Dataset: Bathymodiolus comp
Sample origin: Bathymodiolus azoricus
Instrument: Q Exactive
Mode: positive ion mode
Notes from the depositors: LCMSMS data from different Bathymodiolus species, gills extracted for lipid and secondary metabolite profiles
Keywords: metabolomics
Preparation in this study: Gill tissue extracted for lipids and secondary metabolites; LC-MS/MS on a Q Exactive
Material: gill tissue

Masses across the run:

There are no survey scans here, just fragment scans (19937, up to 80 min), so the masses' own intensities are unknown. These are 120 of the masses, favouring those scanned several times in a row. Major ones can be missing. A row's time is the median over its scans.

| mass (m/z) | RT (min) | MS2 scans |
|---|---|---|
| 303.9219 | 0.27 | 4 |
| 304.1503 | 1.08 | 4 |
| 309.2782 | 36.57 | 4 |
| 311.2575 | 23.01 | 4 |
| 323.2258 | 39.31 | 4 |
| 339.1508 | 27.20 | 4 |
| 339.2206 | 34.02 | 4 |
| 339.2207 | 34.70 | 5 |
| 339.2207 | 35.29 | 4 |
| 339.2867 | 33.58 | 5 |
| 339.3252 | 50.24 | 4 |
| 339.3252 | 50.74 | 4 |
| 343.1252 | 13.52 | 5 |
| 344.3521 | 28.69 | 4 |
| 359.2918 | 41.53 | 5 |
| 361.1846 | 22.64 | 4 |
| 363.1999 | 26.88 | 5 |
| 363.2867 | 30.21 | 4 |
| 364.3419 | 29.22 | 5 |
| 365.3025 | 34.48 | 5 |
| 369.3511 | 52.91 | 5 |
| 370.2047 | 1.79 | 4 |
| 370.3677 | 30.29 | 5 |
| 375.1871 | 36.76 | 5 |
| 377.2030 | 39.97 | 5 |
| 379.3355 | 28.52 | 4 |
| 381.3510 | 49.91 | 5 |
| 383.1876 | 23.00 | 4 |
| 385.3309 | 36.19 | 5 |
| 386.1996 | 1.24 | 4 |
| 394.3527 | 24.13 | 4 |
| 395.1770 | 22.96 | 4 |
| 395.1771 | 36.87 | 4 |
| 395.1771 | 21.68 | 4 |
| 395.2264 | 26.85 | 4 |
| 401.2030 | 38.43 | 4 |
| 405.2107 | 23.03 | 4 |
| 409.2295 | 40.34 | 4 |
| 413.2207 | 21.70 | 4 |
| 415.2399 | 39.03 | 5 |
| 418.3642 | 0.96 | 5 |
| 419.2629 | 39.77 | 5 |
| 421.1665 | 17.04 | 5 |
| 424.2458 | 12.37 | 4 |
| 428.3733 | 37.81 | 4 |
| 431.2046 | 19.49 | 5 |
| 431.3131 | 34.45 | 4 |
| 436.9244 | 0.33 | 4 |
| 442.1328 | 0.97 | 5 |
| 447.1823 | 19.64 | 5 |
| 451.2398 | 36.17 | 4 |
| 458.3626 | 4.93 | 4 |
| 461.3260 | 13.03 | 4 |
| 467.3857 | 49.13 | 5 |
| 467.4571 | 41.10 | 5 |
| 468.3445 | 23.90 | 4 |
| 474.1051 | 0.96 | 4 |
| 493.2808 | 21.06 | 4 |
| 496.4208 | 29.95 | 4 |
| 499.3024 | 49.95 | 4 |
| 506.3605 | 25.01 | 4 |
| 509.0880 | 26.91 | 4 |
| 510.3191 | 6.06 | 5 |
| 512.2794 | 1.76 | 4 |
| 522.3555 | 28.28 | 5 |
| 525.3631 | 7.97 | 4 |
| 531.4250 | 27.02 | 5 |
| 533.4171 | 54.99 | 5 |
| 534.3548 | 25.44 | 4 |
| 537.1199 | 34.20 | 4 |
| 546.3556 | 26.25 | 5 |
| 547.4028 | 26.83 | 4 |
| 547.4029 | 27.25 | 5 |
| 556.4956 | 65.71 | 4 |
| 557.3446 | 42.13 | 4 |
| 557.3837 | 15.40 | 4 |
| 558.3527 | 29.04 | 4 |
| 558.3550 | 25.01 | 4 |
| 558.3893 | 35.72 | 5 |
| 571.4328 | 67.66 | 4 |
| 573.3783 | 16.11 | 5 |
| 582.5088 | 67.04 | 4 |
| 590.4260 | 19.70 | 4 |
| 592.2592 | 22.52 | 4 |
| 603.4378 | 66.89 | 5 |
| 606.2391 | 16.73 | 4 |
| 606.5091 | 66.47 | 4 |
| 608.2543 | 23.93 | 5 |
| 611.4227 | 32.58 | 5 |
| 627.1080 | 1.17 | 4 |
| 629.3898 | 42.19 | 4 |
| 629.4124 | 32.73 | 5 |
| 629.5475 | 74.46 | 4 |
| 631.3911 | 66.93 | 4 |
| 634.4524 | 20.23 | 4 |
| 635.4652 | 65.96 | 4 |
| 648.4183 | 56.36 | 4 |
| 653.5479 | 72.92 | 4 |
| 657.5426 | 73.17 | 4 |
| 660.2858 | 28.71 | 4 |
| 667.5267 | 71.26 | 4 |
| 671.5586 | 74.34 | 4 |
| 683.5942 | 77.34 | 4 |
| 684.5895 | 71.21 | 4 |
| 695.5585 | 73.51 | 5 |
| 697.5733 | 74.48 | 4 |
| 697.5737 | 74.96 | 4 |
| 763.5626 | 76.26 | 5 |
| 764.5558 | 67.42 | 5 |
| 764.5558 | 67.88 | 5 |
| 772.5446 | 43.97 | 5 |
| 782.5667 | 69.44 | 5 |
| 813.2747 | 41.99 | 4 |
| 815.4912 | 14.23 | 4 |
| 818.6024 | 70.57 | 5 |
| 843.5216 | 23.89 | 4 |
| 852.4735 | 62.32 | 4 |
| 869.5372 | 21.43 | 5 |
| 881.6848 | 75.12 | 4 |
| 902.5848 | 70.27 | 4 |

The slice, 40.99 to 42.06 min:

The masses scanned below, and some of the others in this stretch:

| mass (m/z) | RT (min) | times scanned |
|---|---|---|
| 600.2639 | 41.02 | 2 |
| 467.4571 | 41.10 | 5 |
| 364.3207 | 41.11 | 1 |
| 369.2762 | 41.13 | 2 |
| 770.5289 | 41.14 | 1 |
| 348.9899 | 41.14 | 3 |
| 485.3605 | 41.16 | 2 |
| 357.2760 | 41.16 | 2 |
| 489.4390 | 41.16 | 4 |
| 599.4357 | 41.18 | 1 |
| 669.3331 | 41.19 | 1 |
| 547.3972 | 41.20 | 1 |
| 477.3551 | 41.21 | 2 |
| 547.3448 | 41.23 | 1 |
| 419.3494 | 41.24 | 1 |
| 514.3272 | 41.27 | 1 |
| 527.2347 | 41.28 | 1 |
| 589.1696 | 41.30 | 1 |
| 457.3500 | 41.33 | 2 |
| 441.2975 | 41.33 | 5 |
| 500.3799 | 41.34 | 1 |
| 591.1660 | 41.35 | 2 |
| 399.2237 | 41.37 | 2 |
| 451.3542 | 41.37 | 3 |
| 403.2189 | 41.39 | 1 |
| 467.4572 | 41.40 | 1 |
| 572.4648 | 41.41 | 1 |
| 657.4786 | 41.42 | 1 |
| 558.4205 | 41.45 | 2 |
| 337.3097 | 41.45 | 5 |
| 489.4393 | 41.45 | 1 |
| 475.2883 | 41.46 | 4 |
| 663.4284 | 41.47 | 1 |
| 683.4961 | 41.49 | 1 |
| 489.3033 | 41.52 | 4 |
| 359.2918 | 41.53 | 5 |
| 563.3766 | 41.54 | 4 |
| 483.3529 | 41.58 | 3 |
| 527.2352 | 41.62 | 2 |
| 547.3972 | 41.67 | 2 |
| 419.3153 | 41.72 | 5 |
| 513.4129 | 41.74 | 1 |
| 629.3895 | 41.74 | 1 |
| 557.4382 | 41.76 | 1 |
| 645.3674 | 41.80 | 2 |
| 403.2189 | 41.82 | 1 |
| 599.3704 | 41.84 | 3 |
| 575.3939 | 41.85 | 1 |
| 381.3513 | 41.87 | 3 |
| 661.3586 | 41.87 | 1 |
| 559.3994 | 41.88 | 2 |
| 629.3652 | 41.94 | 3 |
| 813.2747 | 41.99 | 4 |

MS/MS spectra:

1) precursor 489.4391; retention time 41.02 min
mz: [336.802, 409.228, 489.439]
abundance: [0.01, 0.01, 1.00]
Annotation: Ion formula C29H58N2NaO2+; adduct and structure open. This ion alone may not settle the call.

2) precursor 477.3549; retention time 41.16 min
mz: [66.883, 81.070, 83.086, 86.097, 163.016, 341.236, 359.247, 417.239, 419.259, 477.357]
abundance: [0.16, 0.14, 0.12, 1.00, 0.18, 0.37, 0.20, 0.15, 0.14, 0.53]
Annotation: By mass alone: 86.097 C5H12N+, 83.086 C6H11+, 81.070 C6H9+.

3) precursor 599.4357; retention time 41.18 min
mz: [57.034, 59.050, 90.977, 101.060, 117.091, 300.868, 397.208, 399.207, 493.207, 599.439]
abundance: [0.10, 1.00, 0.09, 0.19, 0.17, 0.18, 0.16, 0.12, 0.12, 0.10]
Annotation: [M+H]+ of C30H62O11; probably PPG (10), CC(O)COC(C)COC(C)COC(C)COC(C)COC(C)COC(C)COC(C)COC(C)COC(C)CO or a near isomer. Confidence 0.84. Likely class: Organooxygen compounds.
Ranked candidates for C30H62O11 [M+H]+:
0.47 PPG (10), CC(O)COC(C)COC(C)COC(C)COC(C)COC(C)COC(C)COC(C)COC(C)COC(C)CO
0.11 CC(O)COC(C)COC(C)COC(C)COC(C)COCC(C)OCC(C)OCC(C)OCC(C)OCC(C)O
0.42 not listed
Peak assignments:
57.034 C3H5O+
59.050 C3H7O+
101.060 C5H9O2+
117.091 C6H13O2+
599.439 C30H63O11+ precursor

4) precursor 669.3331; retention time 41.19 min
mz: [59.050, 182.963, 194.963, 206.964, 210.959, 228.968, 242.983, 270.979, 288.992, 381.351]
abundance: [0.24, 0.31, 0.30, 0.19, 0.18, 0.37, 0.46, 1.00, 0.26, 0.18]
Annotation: By mass alone: 59.050 C3H7O+.

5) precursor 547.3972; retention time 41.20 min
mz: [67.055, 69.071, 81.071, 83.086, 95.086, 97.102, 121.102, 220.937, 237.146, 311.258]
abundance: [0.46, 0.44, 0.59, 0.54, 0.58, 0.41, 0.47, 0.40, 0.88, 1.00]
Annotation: Ion formula probably C33H55O6+. This spectrum alone may not be enough to confirm it. Confidence 0.54.
Peak assignments:
67.055 C5H7+
69.071 C5H9+
81.071 C6H9+
83.086 C6H11+
95.086 C7H11+
97.102 C7H13+
121.102 C9H13+
311.258 C19H35O3+

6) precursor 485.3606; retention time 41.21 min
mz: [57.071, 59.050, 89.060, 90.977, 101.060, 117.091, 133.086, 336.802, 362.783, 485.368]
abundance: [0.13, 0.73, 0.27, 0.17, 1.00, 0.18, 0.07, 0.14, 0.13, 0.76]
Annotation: Formula candidates: C31H49O4+ 0.32. By mass alone: 117.091 C6H13O2+, 101.060 C5H9O2+, 89.060 C4H9O2+, 59.050 C3H7O+, 57.071 C4H9+.

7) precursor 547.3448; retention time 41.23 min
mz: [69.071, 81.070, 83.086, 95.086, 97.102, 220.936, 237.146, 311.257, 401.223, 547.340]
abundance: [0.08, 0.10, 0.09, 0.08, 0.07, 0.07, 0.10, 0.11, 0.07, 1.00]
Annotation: By mass alone: 97.102 C7H13+, 95.086 C7H11+, 83.086 C6H11+, 81.070 C6H9+, 69.071 C5H9+.

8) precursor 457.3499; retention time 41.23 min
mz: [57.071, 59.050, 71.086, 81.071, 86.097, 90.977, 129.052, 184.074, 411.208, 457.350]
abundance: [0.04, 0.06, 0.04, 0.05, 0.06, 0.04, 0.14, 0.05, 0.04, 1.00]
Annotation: By mass alone: 86.097 C5H12N+, 81.071 C6H9+, 71.086 C5H11+, 59.050 C3H7O+, 57.071 C4H9+.

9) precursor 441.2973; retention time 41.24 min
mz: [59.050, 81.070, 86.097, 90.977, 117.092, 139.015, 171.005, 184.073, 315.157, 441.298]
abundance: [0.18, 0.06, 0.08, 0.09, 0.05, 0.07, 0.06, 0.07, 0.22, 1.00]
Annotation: By mass alone: 117.092 C6H13O2+, 86.097 C5H12N+, 81.070 C6H9+, 59.050 C3H7O+.

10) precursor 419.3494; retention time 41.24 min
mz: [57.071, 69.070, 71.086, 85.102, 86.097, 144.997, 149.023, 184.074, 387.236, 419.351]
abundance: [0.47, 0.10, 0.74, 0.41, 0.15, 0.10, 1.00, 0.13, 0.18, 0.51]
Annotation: By mass alone: 86.097 C5H12N+, 85.102 C6H13+, 71.086 C5H11+, 69.070 C5H9+, 57.071 C4H9+.

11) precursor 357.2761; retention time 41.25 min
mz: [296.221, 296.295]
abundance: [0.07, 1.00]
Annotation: Ion formula C22H38NaO2+; adduct and structure open. This ion alone may not settle the call. Much of the strong signal is not assigned to this ion.

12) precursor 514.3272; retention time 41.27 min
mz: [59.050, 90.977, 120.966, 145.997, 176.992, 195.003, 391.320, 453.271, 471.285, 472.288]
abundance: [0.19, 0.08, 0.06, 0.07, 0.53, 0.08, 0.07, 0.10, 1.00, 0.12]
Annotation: Tentatively the lipid LPE O-20:2 (C25H50NO6P, [M+Na]+). Confidence 0.69.
Peak assignments:
59.050 C3H7O+
145.997 C2H6NNaO3P+
176.992 C3H7NaO5P+
195.003 C3H9NaO6P+
391.320 C23H44NaO3+
471.285 C23H45NaO6P+

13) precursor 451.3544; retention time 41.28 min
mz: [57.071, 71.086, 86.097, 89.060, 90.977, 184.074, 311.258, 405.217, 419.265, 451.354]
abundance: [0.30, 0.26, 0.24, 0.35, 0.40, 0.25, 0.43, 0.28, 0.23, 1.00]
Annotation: By mass alone: 89.060 C4H9O2+, 86.097 C5H12N+, 71.086 C5H11+, 57.071 C4H9+.

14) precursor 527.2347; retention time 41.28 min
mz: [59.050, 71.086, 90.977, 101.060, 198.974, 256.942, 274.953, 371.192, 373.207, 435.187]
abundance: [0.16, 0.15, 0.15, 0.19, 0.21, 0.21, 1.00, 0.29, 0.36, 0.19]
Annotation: By mass alone: 101.060 C5H9O2+, 71.086 C5H11+.

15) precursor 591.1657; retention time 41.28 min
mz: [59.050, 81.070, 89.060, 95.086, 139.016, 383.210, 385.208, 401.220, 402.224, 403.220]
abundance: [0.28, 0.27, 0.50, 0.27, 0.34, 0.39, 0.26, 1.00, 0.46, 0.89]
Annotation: By mass alone: 95.086 C7H11+, 89.060 C4H9O2+, 81.070 C6H9+.

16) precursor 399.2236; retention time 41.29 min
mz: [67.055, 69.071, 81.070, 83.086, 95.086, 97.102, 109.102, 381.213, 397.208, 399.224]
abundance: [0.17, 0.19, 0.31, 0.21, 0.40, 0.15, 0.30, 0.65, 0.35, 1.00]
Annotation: Ion formula probably C17H35O10+. Confidence 0.64.
Peak assignments:
67.055 C5H7+
69.071 C5H9+
81.070 C6H9+
83.086 C6H11+
95.086 C7H11+
97.102 C7H13+
109.102 C8H13+
381.213 C17H33O9+
399.224 C17H35O10+ precursor

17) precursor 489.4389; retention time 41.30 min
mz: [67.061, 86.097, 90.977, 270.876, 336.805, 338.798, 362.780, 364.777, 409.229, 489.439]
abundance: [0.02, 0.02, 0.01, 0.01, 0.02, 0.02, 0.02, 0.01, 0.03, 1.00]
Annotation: Ion formula C29H58N2NaO2+; adduct and structure open. This ion alone may not settle the call.

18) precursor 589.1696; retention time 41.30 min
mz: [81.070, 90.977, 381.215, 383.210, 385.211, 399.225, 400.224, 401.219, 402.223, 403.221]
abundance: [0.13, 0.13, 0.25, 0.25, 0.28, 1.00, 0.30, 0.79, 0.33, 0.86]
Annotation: By mass alone: 81.070 C6H9+.

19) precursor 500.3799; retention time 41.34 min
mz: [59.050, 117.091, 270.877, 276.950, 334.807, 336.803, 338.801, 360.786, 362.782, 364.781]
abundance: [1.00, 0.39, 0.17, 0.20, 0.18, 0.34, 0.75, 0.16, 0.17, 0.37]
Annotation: Ion formula probably C24H54NO9+. This ion alone may not settle the call. Much of the strong signal is not assigned to this ion.

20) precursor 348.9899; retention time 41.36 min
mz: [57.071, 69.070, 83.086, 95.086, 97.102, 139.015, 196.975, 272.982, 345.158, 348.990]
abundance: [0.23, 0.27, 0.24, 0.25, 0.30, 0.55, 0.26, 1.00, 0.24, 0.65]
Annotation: C9H18Cl3NaO4P+; most likely C9H18Cl3O4P as [M+Na]+. No structure assigned. Confidence 0.74.
Ranked candidates for C9H18Cl3O4P [M+Na]+:
0.10 Tris(1-chloro-2-propyl)phosphate, CC(CCl)OP(=O)(OC(C)CCl)OC(C)CCl
0.03 Tris(3-chloropropyl) phosphate, O=P(OCCCCl)(OCCCCl)OCCCCl
0.87 not listed
Peak assignments:
57.071 C4H9+
69.070 C5H9+
83.086 C6H11+
95.086 C7H11+
97.102 C7H13+
272.982 C6H13Cl2NaO4P+
348.990 C9H18Cl3NaO4P+ precursor

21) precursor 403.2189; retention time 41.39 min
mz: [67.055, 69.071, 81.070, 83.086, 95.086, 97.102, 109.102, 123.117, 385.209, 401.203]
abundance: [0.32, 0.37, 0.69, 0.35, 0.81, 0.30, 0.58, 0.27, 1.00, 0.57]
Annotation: Formula candidates: C26H28FN2O+ 0.64; C17H31N4O7+ 0.29. If right, neutral C26H27FN2O, [M+H]+. Under C26H28FN2O+: assigned ions: 385.209 C26H26FN2+, 123.117 C9H15+, 109.102 C8H13+, 97.102 C7H13+, 95.086 C7H11+, 83.086 C6H11+, 81.070 C6H9+, 69.071 C5H9+, 67.055 C5H7+. Mass differences fit H2O to 385.209.

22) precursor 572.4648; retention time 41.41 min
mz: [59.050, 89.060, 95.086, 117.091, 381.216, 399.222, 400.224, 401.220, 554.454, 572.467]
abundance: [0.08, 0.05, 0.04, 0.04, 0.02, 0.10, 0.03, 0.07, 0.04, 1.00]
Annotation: By mass alone: 117.091 C6H13O2+, 95.086 C7H11+, 89.060 C4H9O2+, 59.050 C3H7O+.

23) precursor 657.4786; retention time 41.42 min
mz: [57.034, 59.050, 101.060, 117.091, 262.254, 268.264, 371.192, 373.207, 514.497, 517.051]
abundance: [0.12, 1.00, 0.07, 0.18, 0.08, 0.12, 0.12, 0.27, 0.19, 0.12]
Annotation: Likely PPG (11), CC(O)COC(C)COC(C)COC(C)COC(C)COC(C)COC(C)COC(C)COC(C)COC(C)COC(C)CO (C33H68O12, [M+H]+). Confidence 0.84. Likely class: Organooxygen compounds.
Ranked candidates for C33H68O12 [M+H]+:
0.84 PPG (11), CC(O)COC(C)COC(C)COC(C)COC(C)COC(C)COC(C)COC(C)COC(C)COC(C)COC(C)CO
0.16 not listed
Peak assignments:
57.034 C3H5O+
59.050 C3H7O+
101.060 C5H9O2+
117.091 C6H13O2+
371.192 C15H31O10+
373.207 C15H33O10+

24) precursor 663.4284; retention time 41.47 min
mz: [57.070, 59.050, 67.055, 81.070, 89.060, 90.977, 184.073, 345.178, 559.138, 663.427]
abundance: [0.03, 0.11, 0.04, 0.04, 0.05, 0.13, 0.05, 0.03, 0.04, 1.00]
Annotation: By mass alone: 89.060 C4H9O2+, 81.070 C6H9+, 67.055 C5H7+, 59.050 C3H7O+, 57.070 C4H9+.

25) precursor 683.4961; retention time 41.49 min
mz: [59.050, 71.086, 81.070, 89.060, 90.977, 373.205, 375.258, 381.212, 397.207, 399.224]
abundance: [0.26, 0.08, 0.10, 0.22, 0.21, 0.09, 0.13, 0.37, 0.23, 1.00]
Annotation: By mass alone: 89.060 C4H9O2+, 81.070 C6H9+, 71.086 C5H11+, 59.050 C3H7O+.

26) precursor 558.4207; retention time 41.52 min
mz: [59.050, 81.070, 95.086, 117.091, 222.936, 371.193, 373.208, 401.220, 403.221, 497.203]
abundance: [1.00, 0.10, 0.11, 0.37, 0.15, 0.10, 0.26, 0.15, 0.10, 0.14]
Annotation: [M+NH4]+ of C27H56O10; probably PPG (9), CC(O)COC(C)COC(C)COC(C)COC(C)COC(C)COC(C)COC(C)COC(C)CO or a near isomer. Confidence 0.89. Likely class: Organooxygen compounds.
Ranked candidates for C27H56O10 [M+NH4]+:
0.45 PPG (9), CC(O)COC(C)COC(C)COC(C)COC(C)COC(C)COC(C)COC(C)COC(C)CO
0.55 not listed
Peak assignments:
59.050 C3H7O+
81.070 C6H9+
95.086 C7H11+
117.091 C6H13O2+
373.208 C15H33O10+

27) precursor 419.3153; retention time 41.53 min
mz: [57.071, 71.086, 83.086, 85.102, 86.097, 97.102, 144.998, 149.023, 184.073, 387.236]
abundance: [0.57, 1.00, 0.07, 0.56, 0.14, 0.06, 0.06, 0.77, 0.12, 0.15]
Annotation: By mass alone: 97.102 C7H13+, 86.097 C5H12N+, 85.102 C6H13+, 83.086 C6H11+, 71.086 C5H11+.

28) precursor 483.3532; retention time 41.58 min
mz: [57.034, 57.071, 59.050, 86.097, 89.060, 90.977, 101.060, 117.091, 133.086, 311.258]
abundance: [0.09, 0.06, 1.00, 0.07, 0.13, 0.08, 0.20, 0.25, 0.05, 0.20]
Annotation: [M+H]+ of C24H50O9; probably PPG (8), CC(O)COC(C)COC(C)COC(C)COC(C)COC(C)COC(C)COC(C)CO or a near isomer. Confidence 0.81. Likely class: Organooxygen compounds.
Ranked candidates for C24H50O9 [M+H]+:
0.23 PPG (8), CC(O)COC(C)COC(C)COC(C)COC(C)COC(C)COC(C)COC(C)CO
0.13 CC(O)COC(C)COC(C)COC(C)COCC(C)OCC(C)OCC(C)OCC(C)O
0.64 not listed
Peak assignments:
57.034 C3H5O+
57.071 C4H9+
59.050 C3H7O+
89.060 C4H9O2+
101.060 C5H9O2+
117.091 C6H13O2+
133.086 C6H13O3+

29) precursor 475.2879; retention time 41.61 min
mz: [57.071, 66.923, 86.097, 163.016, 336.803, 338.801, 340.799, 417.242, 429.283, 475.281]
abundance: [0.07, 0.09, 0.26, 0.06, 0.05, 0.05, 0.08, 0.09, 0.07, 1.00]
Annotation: Mass differences fit CH2O2 to 429.283. By mass alone: 86.097 C5H12N+.

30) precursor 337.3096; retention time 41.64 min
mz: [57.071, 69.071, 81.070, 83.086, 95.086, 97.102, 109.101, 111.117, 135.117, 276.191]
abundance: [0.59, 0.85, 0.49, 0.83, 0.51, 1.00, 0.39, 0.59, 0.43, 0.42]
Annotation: Ion formula C22H41O2+; adduct and structure open. Confidence 1.00.
Peak assignments:
57.071 C4H9+
69.071 C5H9+
81.070 C6H9+
83.086 C6H11+
95.086 C7H11+
97.102 C7H13+
109.101 C8H13+
111.117 C8H15+
135.117 C10H15+

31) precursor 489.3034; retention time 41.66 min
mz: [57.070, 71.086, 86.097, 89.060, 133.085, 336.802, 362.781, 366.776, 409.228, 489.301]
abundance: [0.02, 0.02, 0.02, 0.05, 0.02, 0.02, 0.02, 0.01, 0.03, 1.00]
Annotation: By mass alone: 89.060 C4H9O2+, 86.097 C5H12N+, 71.086 C5H11+, 57.070 C4H9+.

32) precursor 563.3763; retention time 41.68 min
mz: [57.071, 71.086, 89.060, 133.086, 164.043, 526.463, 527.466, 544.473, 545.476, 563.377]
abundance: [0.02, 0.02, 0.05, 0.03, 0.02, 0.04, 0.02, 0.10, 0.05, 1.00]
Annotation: Ion formula C27H56NaO10+; adduct and structure open. This ion alone may not settle the call.

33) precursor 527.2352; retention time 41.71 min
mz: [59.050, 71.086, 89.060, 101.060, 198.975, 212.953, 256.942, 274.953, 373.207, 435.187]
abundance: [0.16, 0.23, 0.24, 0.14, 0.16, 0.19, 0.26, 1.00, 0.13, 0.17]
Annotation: By mass alone: 101.060 C5H9O2+, 89.060 C4H9O2+, 71.086 C5H11+.

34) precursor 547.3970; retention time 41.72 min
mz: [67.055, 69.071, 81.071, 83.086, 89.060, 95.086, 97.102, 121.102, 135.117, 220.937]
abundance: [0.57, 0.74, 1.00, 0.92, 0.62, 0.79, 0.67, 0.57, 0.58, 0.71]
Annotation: By mass alone: 135.117 C10H15+, 121.102 C9H13+, 97.102 C7H13+, 95.086 C7H11+, 89.060 C4H9O2+, 83.086 C6H11+, 81.071 C6H9+, 69.071 C5H9+, 67.055 C5H7+.

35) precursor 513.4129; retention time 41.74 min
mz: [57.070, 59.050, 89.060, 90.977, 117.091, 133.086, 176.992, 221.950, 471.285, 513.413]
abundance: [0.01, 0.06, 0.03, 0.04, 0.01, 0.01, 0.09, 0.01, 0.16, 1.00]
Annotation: By mass alone: 133.086 C6H13O3+, 117.091 C6H13O2+, 89.060 C4H9O2+, 57.070 C4H9+.

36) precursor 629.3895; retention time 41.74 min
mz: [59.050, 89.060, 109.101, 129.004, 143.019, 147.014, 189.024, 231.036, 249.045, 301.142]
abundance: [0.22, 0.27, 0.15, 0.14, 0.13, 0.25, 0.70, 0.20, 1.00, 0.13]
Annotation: By mass alone: 109.101 C8H13+, 89.060 C4H9O2+, 59.050 C3H7O+.

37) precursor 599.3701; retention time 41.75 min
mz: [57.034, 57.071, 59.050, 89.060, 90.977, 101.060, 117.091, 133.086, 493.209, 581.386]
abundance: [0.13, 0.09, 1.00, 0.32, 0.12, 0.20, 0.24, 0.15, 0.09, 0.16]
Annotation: C34H56KO6+; most likely C34H56O6 as [M+K]+. No structure assigned. Confidence 0.89. Likely class: Steroids and steroid derivatives. This ion alone may not settle the call.
Peak assignments:
57.034 C3H5O+
57.071 C4H9+
59.050 C3H7O+
101.060 C5H9O2+
117.091 C6H13O2+

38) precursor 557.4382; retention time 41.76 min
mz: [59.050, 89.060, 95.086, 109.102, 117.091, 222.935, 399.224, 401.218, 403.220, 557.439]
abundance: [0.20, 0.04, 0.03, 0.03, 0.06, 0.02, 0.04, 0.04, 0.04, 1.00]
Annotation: By mass alone: 117.091 C6H13O2+, 109.102 C8H13+, 95.086 C7H11+, 89.060 C4H9O2+.

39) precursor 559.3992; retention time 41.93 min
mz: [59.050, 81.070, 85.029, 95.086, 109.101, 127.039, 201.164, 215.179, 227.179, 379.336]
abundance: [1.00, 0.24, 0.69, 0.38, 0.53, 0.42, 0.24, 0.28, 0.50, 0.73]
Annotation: Ion formula C34H55O6+; adduct and structure open. Confidence 0.93. Likely class: Steroids and steroid derivatives.
Peak assignments:
59.050 C3H7O+
81.070 C6H9+
85.029 C4H5O2+
95.086 C7H11+
109.101 C8H13+
127.039 C6H7O3+
201.164 C15H21+
227.179 C17H23+
379.336 C28H43+

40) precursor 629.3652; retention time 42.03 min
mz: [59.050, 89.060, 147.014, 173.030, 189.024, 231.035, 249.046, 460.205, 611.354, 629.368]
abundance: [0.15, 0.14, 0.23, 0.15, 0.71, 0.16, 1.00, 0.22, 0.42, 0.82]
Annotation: By mass alone: 89.060 C4H9O2+.

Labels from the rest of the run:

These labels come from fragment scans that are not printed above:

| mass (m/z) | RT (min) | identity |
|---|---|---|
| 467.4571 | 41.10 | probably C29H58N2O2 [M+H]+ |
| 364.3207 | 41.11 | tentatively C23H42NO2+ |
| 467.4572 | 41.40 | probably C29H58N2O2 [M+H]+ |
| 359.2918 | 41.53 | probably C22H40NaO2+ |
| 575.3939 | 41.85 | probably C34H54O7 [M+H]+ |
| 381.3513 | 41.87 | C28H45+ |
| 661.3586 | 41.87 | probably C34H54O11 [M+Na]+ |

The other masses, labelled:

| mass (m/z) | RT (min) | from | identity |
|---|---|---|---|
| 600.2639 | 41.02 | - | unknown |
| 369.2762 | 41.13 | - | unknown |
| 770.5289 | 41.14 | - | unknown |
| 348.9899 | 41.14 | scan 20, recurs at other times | probably C9H18Cl3O4P [M+Na]+ (perhaps background, or a peak's tail) |
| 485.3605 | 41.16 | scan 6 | unknown |
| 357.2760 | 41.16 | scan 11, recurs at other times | probably C22H38NaO2+ (the spectrum may be mixed) (perhaps background, or a peak's tail) |
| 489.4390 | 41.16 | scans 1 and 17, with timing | probably [M+Na]+ of the molecule that gives 467.4571 (C29H58N2O2) |
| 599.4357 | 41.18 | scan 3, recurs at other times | likely PPG (10) or an isomer, C30H62O11 [M+H]+, usually a lab contaminant (perhaps background, or a peak's tail) |
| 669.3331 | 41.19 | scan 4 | unknown |
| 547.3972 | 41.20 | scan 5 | tentatively C33H55O6+ |
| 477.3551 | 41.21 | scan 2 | unknown |
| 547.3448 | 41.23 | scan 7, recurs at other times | unknown (perhaps background, or a peak's tail) |
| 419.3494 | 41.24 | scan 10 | unknown |
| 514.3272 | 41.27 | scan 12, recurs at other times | tentatively LPE O-20:2, C25H50NO6P [M+Na]+ (perhaps background, or a peak's tail) |
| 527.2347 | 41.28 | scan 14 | unknown |
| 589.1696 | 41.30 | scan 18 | unknown |
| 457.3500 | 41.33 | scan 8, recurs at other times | unknown (perhaps background, or a peak's tail) |
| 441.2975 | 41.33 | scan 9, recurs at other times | unknown (perhaps background, or a peak's tail) |
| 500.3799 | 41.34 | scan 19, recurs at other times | tentatively C24H54NO9+ (the spectrum may be mixed) (perhaps background, or a peak's tail) |
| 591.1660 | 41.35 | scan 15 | unknown |
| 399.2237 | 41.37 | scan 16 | tentatively C17H35O10+ |
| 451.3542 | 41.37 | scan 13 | unknown |
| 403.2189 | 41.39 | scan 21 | unknown |
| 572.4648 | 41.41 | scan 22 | unknown |
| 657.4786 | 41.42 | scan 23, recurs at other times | likely PPG (11), C33H68O12 [M+H]+, usually a lab contaminant (perhaps background, or a peak's tail) |
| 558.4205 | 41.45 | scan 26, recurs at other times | likely PPG (9) or an isomer, C27H56O10 [M+NH4]+, usually a lab contaminant (perhaps background, or a peak's tail) |
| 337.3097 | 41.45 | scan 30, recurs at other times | C22H41O2+ (perhaps background, or a peak's tail) |
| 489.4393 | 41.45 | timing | probably [M+Na]+ of the molecule that gives 467.4572 (C29H58N2O2) |
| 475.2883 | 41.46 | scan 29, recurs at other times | unknown (perhaps background, or a peak's tail) |
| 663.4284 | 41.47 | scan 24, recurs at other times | unknown (perhaps background, or a peak's tail) |
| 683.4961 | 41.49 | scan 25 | unknown |
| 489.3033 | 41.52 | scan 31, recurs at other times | unknown (perhaps background, or a peak's tail) |
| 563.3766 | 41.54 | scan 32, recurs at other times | probably C27H56NaO10+ (perhaps background, or a peak's tail) |
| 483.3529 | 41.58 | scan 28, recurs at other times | likely PPG (8) or an isomer, C24H50O9 [M+H]+, usually a lab contaminant (perhaps background, or a peak's tail) |
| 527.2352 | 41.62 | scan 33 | unknown |
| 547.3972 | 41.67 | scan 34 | unknown |
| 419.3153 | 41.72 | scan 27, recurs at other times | unknown (perhaps background, or a peak's tail) |
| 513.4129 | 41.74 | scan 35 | unknown |
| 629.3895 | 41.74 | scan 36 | unknown |
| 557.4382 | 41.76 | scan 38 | unknown |
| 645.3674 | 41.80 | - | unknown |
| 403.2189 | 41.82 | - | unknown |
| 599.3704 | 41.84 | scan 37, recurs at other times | probably C34H56O6 [M+K]+ (perhaps background, or a peak's tail) |
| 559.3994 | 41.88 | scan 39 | C34H55O6+ |
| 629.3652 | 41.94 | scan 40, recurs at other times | unknown (perhaps background, or a peak's tail) |
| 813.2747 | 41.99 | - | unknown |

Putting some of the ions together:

- At 41.10 min, 2 masses probably come from one molecule, C29H58N2O2: 467.4571 [M+H]+ and 489.4390 [M+Na]+.
- At 41.40 min, 2 masses probably come from one molecule, C29H58N2O2: 467.4572 [M+H]+ and 489.4393 [M+Na]+.